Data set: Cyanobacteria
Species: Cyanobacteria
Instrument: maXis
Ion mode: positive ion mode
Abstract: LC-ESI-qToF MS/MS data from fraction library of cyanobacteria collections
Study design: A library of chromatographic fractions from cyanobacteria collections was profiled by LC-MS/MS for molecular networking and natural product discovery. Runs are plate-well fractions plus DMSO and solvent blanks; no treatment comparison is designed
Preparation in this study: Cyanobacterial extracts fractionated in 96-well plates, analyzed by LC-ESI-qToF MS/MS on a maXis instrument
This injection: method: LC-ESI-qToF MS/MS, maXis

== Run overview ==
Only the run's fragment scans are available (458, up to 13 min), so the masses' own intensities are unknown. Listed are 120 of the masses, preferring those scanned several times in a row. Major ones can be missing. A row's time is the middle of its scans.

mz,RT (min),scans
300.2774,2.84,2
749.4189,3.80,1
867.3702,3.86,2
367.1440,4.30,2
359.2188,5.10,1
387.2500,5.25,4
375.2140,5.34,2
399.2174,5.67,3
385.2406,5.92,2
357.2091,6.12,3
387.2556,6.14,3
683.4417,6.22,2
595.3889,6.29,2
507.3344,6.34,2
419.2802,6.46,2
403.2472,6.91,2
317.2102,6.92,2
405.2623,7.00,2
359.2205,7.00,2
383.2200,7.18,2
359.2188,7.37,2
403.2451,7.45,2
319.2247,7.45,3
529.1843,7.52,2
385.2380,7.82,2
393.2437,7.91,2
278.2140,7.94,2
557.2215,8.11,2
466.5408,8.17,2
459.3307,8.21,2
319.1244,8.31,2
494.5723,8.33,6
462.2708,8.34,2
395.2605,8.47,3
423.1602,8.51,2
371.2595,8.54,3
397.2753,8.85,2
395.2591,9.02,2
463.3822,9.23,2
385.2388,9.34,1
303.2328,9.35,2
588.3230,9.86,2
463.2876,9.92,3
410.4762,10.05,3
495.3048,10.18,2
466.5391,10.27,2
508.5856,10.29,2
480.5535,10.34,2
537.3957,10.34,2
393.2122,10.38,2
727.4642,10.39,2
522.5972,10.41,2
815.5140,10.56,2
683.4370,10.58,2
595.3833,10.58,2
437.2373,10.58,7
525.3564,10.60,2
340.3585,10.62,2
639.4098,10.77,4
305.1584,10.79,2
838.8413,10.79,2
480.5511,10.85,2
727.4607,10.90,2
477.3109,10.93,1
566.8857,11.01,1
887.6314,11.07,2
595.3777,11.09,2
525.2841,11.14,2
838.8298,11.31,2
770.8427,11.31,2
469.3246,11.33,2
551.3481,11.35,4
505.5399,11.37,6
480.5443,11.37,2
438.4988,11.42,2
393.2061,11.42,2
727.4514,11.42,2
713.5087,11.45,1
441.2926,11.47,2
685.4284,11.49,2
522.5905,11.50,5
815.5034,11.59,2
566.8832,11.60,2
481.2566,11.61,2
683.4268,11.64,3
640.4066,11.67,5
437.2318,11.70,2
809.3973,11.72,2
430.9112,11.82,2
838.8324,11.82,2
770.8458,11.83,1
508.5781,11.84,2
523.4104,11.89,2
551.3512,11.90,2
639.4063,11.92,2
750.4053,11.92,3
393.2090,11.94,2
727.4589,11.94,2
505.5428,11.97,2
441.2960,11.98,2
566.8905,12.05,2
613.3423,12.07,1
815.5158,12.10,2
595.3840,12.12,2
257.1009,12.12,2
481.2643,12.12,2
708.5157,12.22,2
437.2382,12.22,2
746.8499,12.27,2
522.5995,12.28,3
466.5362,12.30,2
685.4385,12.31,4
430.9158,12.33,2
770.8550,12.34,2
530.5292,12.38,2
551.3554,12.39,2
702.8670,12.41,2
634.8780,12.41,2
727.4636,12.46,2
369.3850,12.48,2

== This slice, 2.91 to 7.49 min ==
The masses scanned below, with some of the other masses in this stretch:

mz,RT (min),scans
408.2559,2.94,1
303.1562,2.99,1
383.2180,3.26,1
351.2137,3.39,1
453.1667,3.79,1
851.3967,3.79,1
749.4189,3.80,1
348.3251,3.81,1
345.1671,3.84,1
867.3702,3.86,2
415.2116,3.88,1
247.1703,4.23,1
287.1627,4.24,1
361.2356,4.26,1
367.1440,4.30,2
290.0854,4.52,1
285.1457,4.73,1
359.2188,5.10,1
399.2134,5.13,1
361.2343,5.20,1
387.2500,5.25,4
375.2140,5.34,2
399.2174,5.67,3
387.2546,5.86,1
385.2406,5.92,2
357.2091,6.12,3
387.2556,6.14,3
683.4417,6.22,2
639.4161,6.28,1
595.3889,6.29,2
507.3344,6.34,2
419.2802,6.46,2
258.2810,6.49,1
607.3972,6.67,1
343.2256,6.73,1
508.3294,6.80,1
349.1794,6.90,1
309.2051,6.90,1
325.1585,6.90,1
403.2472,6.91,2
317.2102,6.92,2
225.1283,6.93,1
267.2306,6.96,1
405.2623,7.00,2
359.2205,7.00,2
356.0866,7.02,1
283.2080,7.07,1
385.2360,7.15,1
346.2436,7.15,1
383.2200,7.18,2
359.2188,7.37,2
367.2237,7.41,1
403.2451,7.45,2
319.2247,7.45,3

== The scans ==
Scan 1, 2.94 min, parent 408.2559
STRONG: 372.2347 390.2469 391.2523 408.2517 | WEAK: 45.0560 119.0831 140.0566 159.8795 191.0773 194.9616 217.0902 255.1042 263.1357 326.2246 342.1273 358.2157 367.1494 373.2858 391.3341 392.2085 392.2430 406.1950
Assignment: Tentatively Piriprost, CCCCCC(O)C=CC1c2cc(CCCCC(=O)O)n(-c3ccccc3)c2CC1O (C26H35NO4, [M+H-H2O]+).
Possible structures for C26H35NO4 [M+H-H2O]+ (probability): Piriprost, CCCCCC(O)C=CC1c2cc(CCCCC(=O)O)n(-c3ccccc3)c2CC1O: 0.61; not listed: 0.39

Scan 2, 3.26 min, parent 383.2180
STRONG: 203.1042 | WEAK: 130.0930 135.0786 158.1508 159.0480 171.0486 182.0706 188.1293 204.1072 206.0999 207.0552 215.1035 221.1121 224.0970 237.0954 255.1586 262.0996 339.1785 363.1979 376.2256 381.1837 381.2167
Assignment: Best ion formula, uncertain: C22H32NaO4+. A better scan would help confirm this.

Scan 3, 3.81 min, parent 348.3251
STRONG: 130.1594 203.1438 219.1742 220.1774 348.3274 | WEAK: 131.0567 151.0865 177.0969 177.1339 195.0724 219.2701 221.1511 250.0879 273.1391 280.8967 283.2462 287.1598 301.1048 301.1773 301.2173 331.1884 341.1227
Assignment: Best ion formula, uncertain: C23H42NO+.

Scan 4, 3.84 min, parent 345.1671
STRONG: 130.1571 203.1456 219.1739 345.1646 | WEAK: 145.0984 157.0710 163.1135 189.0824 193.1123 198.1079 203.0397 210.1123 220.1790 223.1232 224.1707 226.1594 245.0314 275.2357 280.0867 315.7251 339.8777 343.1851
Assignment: Best ion formula, uncertain: C18H26NaO5+.

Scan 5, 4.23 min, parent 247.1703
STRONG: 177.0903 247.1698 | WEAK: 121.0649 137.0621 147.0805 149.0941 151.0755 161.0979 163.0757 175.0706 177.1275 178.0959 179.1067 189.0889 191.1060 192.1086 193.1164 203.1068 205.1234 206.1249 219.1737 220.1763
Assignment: Best ion formula, uncertain: C16H23O2+. A better scan would help confirm this.

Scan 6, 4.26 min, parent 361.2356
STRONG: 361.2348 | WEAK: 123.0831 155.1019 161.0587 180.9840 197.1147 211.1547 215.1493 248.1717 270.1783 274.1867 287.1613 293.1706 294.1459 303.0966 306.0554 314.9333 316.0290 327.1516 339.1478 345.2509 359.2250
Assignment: Best ion formula, uncertain: C22H33O4+. A better scan would help confirm this.

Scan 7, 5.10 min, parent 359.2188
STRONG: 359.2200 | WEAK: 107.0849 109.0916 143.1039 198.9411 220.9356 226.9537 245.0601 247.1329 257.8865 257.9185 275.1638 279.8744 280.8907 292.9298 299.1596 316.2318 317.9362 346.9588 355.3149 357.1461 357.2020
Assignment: Best ion formula, uncertain: C22H31O4+. A better scan would help confirm this.

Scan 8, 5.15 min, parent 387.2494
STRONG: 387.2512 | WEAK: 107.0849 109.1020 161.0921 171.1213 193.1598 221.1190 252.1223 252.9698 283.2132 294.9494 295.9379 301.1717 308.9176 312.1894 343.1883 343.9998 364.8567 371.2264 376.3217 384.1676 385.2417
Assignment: Best ion formula, uncertain: C22H36NaO4+. A better scan would help confirm this.

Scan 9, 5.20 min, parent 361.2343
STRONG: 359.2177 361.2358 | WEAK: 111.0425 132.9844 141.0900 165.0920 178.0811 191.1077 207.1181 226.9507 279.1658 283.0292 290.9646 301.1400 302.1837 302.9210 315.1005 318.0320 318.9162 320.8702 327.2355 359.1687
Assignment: Best ion formula, uncertain: C20H34NaO4+. A better scan would help confirm this.

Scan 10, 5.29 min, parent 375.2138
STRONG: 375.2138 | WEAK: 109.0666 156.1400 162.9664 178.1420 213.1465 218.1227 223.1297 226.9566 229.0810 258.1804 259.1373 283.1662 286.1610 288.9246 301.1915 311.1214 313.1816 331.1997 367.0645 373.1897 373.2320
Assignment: Best ion formula, uncertain: C20H32NaO5+. A better scan would help confirm this.

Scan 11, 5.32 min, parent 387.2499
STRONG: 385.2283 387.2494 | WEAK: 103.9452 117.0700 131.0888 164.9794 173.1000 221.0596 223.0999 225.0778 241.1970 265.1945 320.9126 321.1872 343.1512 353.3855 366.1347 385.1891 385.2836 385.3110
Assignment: Best ion formula, uncertain: C22H36NaO4+. A better scan would help confirm this.

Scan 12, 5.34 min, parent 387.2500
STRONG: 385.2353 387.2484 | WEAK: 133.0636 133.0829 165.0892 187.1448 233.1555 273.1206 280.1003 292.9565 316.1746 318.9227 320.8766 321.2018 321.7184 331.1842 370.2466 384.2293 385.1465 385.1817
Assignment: Best ion formula, uncertain: C22H36NaO4+. A better scan would help confirm this.

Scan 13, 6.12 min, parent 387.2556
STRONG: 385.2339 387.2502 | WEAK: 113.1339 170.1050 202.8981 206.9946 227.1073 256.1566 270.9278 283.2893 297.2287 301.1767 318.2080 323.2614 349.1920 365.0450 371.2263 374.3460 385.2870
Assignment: Best ion formula, uncertain: C24H35O4+. A better scan would help confirm this.

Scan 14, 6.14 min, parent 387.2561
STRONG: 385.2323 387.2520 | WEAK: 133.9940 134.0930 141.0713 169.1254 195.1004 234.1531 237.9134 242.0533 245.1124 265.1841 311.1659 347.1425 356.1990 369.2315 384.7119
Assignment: Best ion formula, uncertain: C24H35O4+. A better scan would help confirm this.

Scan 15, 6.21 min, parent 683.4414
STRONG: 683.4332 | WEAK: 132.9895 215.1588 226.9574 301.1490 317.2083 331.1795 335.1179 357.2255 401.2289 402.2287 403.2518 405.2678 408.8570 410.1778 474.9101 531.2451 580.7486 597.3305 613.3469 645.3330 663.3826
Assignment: Best ion formula, uncertain: C35H64NaO11+. This ion alone may not settle the call.

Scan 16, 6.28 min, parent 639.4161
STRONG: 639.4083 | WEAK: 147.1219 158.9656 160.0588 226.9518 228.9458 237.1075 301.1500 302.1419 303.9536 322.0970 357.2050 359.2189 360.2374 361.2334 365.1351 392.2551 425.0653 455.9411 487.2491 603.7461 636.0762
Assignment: Best ion formula, uncertain: C33H60NaO10+. This ion alone may not settle the call.

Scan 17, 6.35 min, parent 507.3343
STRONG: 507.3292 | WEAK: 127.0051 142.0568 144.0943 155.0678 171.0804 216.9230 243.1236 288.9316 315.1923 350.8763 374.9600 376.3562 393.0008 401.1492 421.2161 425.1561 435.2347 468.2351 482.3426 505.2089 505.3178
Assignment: Best ion formula, uncertain: C29H47O7+. A better scan would help confirm this.

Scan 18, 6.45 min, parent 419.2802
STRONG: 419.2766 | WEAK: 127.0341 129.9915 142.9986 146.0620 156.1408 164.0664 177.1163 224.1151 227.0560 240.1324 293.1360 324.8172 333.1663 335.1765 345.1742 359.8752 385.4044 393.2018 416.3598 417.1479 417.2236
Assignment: Best ion formula, uncertain: C23H40NaO5+. This ion alone may not settle the call.

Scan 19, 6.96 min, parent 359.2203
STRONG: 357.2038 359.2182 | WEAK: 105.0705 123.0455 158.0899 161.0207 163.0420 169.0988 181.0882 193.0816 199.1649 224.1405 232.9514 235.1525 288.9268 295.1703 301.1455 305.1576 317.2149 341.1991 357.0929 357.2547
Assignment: Best ion formula, uncertain: C20H32NaO4+. This ion alone may not settle the call.

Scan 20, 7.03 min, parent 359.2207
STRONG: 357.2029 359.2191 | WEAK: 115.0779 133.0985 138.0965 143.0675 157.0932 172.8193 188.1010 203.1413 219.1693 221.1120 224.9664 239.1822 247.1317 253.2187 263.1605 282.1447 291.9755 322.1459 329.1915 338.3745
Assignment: Best ion formula, uncertain: C20H32NaO4+.

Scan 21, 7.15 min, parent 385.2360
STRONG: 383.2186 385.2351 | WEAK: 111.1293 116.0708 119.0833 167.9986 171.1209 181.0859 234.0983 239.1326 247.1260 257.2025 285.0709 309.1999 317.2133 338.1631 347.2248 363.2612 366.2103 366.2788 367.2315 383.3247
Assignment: Best ion formula, uncertain: C22H34NaO4+. A better scan would help confirm this.

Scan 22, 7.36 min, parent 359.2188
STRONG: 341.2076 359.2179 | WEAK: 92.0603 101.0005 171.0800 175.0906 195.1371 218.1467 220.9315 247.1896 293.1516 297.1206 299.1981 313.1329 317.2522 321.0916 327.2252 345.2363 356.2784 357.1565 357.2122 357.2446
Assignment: Best ion formula, uncertain: C20H32NaO4+. A better scan would help confirm this.

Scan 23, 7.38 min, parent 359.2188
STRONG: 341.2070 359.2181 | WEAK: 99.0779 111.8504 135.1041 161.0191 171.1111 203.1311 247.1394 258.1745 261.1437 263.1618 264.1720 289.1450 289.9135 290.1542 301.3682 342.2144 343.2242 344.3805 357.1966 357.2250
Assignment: Best ion formula, uncertain: C20H32NaO4+.

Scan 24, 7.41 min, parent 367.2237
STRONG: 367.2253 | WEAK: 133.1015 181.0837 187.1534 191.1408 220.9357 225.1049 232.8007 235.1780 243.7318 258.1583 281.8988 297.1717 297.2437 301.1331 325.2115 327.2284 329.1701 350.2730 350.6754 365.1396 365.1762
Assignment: Best ion formula, uncertain: C22H32NaO3+. This ion alone may not settle the call.

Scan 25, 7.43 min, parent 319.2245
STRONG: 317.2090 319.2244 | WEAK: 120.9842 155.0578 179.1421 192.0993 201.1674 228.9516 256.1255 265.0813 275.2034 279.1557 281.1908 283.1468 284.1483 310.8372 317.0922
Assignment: Best ion formula, uncertain: C20H31O3+. A better scan would help confirm this.

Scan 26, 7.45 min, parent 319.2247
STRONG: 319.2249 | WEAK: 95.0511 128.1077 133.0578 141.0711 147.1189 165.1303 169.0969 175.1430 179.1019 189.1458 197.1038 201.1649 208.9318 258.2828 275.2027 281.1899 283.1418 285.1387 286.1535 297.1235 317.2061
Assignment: Best ion formula, uncertain: C20H31O3+. A better scan would help confirm this.

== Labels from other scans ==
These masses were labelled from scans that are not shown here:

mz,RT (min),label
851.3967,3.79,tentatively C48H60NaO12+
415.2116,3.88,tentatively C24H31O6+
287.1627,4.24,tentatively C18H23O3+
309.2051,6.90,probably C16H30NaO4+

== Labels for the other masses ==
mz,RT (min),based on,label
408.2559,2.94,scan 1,"tentatively Piriprost, C26H35NO4 [M+H-H2O]+"
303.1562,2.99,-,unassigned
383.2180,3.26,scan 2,tentatively C22H32NaO4+
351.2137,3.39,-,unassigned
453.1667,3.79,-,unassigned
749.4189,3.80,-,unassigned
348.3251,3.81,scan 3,tentatively C23H42NO+
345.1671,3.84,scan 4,tentatively C18H26NaO5+
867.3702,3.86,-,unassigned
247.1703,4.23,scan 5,tentatively C16H23O2+
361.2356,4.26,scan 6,tentatively C22H33O4+
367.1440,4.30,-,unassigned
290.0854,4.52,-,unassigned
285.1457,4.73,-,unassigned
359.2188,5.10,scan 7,tentatively C22H31O4+
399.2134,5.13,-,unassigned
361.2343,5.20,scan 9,tentatively C20H34NaO4+
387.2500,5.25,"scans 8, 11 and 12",tentatively C22H36NaO4+
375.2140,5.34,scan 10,tentatively C20H32NaO5+
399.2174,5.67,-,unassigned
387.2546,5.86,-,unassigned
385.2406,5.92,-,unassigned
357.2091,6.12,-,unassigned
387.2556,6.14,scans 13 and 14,tentatively C24H35O4+
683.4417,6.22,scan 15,"tentatively C35H64NaO11+, in a PEG-type series, so probably a contaminant"
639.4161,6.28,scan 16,"tentatively C33H60NaO10+, in a PEG-type series, so probably a contaminant"
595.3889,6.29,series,"likely an ethoxylated polymer, in a series with steps of C2H4O"
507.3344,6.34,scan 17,"tentatively C29H47O7+, in a PEG-type series, so probably a contaminant"
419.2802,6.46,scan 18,tentatively C23H40NaO5+
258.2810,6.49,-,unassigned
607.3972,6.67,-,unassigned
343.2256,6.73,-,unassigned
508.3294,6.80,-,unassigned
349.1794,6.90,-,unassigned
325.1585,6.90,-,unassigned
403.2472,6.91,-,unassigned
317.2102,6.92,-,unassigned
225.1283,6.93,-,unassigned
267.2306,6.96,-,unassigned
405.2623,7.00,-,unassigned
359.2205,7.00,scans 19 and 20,tentatively C20H32NaO4+
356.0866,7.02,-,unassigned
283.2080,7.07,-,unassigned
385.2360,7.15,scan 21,tentatively C22H34NaO4+
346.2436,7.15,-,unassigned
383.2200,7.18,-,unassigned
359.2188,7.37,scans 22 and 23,tentatively C20H32NaO4+
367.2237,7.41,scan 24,tentatively C22H32NaO3+
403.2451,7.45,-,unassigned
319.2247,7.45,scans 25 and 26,tentatively C20H31O3+